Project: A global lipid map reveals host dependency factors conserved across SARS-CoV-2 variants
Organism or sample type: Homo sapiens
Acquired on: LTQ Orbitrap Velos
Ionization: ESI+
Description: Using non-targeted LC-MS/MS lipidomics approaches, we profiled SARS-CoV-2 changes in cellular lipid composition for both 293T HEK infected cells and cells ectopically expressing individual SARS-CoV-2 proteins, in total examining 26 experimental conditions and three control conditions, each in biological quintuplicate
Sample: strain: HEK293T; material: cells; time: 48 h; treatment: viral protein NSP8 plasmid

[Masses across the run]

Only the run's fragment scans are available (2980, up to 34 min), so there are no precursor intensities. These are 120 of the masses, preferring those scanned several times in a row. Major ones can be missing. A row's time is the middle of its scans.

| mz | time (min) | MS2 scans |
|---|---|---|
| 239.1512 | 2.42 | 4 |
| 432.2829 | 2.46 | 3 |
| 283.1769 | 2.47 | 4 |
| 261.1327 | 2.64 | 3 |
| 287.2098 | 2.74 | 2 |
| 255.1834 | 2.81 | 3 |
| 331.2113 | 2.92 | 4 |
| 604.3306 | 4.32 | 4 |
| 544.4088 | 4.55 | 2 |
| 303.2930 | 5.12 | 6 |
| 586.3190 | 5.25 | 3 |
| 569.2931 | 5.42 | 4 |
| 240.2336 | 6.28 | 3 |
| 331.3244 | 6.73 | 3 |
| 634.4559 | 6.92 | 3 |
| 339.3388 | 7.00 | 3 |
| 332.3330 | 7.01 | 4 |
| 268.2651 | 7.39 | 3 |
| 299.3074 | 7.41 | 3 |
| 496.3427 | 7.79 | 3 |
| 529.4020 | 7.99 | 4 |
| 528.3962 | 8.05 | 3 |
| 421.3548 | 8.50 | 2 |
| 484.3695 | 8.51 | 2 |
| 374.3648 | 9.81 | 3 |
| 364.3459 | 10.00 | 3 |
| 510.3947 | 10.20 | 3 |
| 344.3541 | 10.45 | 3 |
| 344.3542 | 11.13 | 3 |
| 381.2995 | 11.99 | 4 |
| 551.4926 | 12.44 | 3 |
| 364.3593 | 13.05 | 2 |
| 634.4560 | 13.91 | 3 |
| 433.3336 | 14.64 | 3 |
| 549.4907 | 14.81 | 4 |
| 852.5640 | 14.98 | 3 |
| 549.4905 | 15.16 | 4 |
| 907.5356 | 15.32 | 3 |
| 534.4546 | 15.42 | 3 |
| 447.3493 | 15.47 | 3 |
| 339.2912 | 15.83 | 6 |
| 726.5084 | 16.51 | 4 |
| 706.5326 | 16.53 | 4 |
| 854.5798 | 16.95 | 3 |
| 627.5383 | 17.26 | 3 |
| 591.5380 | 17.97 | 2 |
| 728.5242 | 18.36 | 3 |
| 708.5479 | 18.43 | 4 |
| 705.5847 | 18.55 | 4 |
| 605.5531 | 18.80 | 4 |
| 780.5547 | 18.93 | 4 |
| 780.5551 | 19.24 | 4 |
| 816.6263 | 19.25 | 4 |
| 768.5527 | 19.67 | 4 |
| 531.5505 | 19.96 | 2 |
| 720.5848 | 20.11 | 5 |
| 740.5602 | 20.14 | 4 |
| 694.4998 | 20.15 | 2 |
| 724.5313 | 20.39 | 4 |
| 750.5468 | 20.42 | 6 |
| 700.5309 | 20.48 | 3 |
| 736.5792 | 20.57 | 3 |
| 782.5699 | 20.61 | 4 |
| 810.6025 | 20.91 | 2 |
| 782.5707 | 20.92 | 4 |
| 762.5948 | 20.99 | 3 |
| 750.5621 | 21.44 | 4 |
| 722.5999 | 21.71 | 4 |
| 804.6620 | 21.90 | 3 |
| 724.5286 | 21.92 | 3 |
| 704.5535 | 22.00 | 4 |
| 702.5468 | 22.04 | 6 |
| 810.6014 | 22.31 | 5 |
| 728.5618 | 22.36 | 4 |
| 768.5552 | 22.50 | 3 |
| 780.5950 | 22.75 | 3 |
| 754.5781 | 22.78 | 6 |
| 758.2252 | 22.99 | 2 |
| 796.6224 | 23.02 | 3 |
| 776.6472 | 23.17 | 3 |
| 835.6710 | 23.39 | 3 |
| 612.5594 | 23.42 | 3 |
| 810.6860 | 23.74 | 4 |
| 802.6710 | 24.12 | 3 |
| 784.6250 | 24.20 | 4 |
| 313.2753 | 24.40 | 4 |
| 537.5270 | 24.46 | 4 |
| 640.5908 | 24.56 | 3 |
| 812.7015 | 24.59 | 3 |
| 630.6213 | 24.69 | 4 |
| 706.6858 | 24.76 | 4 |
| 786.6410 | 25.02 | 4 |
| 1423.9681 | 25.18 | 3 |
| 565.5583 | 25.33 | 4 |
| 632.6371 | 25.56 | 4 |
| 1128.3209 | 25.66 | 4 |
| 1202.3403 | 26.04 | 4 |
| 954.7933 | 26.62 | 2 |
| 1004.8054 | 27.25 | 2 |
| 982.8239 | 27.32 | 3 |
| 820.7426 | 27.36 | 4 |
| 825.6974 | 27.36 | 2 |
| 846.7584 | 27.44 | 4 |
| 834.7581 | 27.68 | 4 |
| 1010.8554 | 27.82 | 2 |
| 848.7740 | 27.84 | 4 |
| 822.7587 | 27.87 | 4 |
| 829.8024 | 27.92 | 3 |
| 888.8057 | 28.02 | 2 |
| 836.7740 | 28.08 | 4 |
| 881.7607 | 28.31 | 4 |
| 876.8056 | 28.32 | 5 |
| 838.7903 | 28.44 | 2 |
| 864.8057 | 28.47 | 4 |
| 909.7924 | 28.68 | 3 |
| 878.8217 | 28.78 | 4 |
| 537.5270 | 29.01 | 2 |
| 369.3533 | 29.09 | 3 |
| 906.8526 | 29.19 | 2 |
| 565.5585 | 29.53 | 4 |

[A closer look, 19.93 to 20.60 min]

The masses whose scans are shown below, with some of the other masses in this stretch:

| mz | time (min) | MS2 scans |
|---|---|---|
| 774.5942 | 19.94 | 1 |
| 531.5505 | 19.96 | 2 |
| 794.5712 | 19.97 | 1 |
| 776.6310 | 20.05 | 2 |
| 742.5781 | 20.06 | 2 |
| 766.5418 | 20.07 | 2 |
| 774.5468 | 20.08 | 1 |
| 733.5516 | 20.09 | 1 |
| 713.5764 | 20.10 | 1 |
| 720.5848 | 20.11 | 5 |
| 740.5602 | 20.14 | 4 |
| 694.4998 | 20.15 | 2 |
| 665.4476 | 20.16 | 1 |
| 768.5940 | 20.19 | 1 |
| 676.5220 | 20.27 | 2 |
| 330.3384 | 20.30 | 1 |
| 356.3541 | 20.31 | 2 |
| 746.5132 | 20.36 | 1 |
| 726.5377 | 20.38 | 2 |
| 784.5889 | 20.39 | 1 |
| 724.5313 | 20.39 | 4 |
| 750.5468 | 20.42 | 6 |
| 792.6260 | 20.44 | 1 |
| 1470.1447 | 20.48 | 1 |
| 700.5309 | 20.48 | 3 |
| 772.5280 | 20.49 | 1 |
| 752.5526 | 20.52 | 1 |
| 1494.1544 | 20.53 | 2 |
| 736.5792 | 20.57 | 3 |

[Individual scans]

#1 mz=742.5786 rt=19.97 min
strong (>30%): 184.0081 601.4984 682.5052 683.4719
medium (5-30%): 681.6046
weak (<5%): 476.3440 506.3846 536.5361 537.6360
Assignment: Ion formula probably C42H81NO7P+. This scan alone may not settle the call. Confidence 0.73.
Peak assignments:
- 601.4984 = C35H70O5P+

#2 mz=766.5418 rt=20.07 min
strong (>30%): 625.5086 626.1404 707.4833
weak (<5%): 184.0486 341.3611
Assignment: Ion formula probably C43H77NO8P+.

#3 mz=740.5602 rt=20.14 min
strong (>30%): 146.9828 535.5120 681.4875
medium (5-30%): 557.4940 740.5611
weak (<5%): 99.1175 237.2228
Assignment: Tentatively the lipid PC O-32:1 (C40H80NO7P, [M+Na]+). Confidence 0.55.
Peak assignments:
- 146.9828 = C2H5NaO4P+
- 535.5120 = C35H67O3+
- 681.4875 = C37H71NaO7P+
- 740.5611 = C40H80NNaO7P+ precursor

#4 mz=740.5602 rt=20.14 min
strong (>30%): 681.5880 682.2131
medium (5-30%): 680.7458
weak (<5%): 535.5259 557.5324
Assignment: Ion formula probably C40H80NNaO7P+. This scan alone may not settle the call.

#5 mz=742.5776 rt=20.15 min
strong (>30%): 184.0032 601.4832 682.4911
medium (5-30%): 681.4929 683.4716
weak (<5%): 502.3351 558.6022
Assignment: Ion formula probably C42H81NO7P+. This scan alone may not settle the call.

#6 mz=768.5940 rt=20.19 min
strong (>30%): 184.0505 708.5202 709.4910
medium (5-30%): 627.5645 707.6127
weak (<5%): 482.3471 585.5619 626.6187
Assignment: Ion formula probably C44H83NO7P+. Confidence 0.52.
Peak assignments:
- 585.5619 = C40H73O2+

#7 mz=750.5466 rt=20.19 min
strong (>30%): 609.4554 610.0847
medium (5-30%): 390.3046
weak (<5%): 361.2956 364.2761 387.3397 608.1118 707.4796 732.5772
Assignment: Ion formula C43H77NO7P+; adduct and structure open. This scan alone may not settle the call. Much of the strong signal is not assigned to this ion.

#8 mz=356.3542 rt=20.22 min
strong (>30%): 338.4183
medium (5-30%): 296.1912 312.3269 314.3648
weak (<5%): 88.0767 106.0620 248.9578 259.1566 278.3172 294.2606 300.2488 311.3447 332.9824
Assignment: Ion formula C22H46NO2+; adduct and structure open. Much of the strong signal is not assigned to this ion.

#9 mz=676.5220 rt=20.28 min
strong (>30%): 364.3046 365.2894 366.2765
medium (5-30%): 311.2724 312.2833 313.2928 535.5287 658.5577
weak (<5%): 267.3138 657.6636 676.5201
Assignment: Ion formula probably C37H73NO7P+. What was isolated is the M+2 isotope of that ion.

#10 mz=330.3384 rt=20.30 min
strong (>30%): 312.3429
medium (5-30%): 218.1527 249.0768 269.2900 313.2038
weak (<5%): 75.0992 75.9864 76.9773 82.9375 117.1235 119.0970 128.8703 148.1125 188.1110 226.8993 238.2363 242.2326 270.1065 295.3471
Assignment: Ion formula probably C20H44NO2+. Much of the strong signal is not assigned to this ion.

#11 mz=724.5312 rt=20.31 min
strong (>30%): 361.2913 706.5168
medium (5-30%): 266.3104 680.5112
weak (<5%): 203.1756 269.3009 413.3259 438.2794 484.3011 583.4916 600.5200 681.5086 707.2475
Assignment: Ion formula probably C41H75NO7P+. This scan alone may not settle the call. Confidence 0.81.
Peak assignments:
- 361.2913 = C27H37+

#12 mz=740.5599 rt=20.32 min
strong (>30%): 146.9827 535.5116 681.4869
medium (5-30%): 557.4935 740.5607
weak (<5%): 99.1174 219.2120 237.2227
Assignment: Tentatively the lipid PC O-32:1 (C40H80NO7P, [M+Na]+). Confidence 0.55.
Peak assignments:
- 146.9827 = C2H5NaO4P+
- 535.5116 = C35H67O3+
- 557.4935 = C35H66NaO3+
- 681.4869 = C37H71NaO7P+
- 740.5607 = C40H80NNaO7P+ precursor

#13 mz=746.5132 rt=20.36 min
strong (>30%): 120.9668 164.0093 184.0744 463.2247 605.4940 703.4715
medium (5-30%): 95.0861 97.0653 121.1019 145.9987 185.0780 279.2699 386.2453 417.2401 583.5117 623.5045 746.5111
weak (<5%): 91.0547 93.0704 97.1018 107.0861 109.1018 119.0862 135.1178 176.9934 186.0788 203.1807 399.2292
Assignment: Ion formula probably C41H74NNaO7P+. Confidence 0.72. Class: Glycerophospholipids.
Peak assignments:
- 95.0861 = C7H11+
- 97.0653 = C6H9O+
- 109.1018 = C8H13+
- 121.1019 = C9H13+
- 135.1178 = C10H15+
- 145.9987 = C2H6NNaO3P+
- 164.0093 = C2H8NNaO4P+
- 176.9934 = C3H7NaO5P+
- 203.1807 = C15H23+
- 279.2699 = C19H35O+
- 386.2453 = C18H38NNaO4P+
- 417.2401 = C19H39NaO6P+
- 463.2247 = C23H37NaO6P+
- 703.4715 = C39H69NaO7P+
- 746.5111 = C41H74NNaO7P+ precursor

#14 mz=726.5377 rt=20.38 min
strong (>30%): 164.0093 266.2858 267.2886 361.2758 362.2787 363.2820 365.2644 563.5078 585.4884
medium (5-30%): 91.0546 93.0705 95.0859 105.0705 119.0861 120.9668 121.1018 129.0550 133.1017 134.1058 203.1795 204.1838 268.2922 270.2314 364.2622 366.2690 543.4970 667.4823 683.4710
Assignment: Ion formula probably C41H75NO7P+. What was isolated is the M+2 isotope of that ion. Confidence 0.90.

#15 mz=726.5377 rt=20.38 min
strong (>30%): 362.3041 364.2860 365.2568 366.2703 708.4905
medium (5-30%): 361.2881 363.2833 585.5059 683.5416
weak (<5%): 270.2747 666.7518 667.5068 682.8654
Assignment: Ion formula probably C41H75NO7P+. What was isolated is the M+2 isotope of that ion.

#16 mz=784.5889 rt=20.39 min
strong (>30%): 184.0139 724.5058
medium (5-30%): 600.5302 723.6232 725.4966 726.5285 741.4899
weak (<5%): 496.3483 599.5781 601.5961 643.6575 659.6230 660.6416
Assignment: Ion formula probably C44H83NO8P+. This scan alone may not settle the call. Confidence 0.77.
Peak assignments:
- 724.5058 = C41H73O8P+•

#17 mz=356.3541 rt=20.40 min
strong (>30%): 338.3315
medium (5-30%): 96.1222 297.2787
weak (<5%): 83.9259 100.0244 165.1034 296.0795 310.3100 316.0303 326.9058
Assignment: Ion formula C22H46NO2+; adduct and structure open. Much of the strong signal is not assigned to this ion.

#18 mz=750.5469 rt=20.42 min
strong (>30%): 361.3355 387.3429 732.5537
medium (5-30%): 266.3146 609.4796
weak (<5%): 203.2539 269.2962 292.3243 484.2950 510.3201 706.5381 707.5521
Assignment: Ion formula probably C43H77NO7P+. This scan alone may not settle the call. Much of the strong signal is not assigned to this ion.

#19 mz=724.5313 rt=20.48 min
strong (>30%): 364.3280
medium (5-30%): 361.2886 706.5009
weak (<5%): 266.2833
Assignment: Probably PE 36:3, C41H76NO8P, as [M+H-H2O]+. Confidence 0.77.
Peak assignments:
- 361.2886 = C20H42O3P+

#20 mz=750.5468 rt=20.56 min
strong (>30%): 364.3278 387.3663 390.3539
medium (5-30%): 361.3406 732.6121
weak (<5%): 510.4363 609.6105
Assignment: Ion formula probably C43H77NO7P+. This scan alone may not settle the call.

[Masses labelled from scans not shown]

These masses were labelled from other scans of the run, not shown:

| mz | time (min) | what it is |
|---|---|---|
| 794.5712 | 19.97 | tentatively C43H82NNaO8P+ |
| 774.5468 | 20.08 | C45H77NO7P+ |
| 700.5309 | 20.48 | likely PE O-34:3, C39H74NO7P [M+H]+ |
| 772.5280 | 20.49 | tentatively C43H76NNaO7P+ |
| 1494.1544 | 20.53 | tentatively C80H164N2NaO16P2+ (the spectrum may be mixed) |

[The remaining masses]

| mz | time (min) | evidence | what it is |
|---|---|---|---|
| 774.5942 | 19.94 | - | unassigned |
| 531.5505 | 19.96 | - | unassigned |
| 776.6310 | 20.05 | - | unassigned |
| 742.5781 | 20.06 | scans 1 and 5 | tentatively C42H81NO7P+ |
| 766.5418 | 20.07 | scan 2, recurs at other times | tentatively C43H77NO8P+ (perhaps background, or a peak's tail) |
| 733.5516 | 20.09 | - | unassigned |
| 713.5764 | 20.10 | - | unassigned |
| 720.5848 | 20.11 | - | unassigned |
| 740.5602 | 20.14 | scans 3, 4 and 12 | tentatively PC O-32:1, C40H80NO7P [M+Na]+ |
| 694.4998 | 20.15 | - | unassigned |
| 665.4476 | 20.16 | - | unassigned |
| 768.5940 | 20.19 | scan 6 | tentatively C44H83NO7P+ |
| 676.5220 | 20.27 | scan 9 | perhaps an isotope peak of C37H73NO7P+ |
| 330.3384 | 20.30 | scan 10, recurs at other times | tentatively C20H44NO2+ (the spectrum may be mixed) (perhaps background, or a peak's tail) |
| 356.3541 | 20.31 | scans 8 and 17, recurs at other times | probably C22H46NO2+ (the spectrum may be mixed) (perhaps background, or a peak's tail) |
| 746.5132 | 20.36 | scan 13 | tentatively C41H74NNaO7P+ |
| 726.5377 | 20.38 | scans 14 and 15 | perhaps an isotope peak of C41H75NO7P+ |
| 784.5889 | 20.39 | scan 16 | tentatively C44H83NO8P+ |
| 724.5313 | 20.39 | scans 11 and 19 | likely PE 36:3, C41H76NO8P [M+H-H2O]+ |
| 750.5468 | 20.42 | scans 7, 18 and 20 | probably C43H77NO7P+ (the spectrum may be mixed) |
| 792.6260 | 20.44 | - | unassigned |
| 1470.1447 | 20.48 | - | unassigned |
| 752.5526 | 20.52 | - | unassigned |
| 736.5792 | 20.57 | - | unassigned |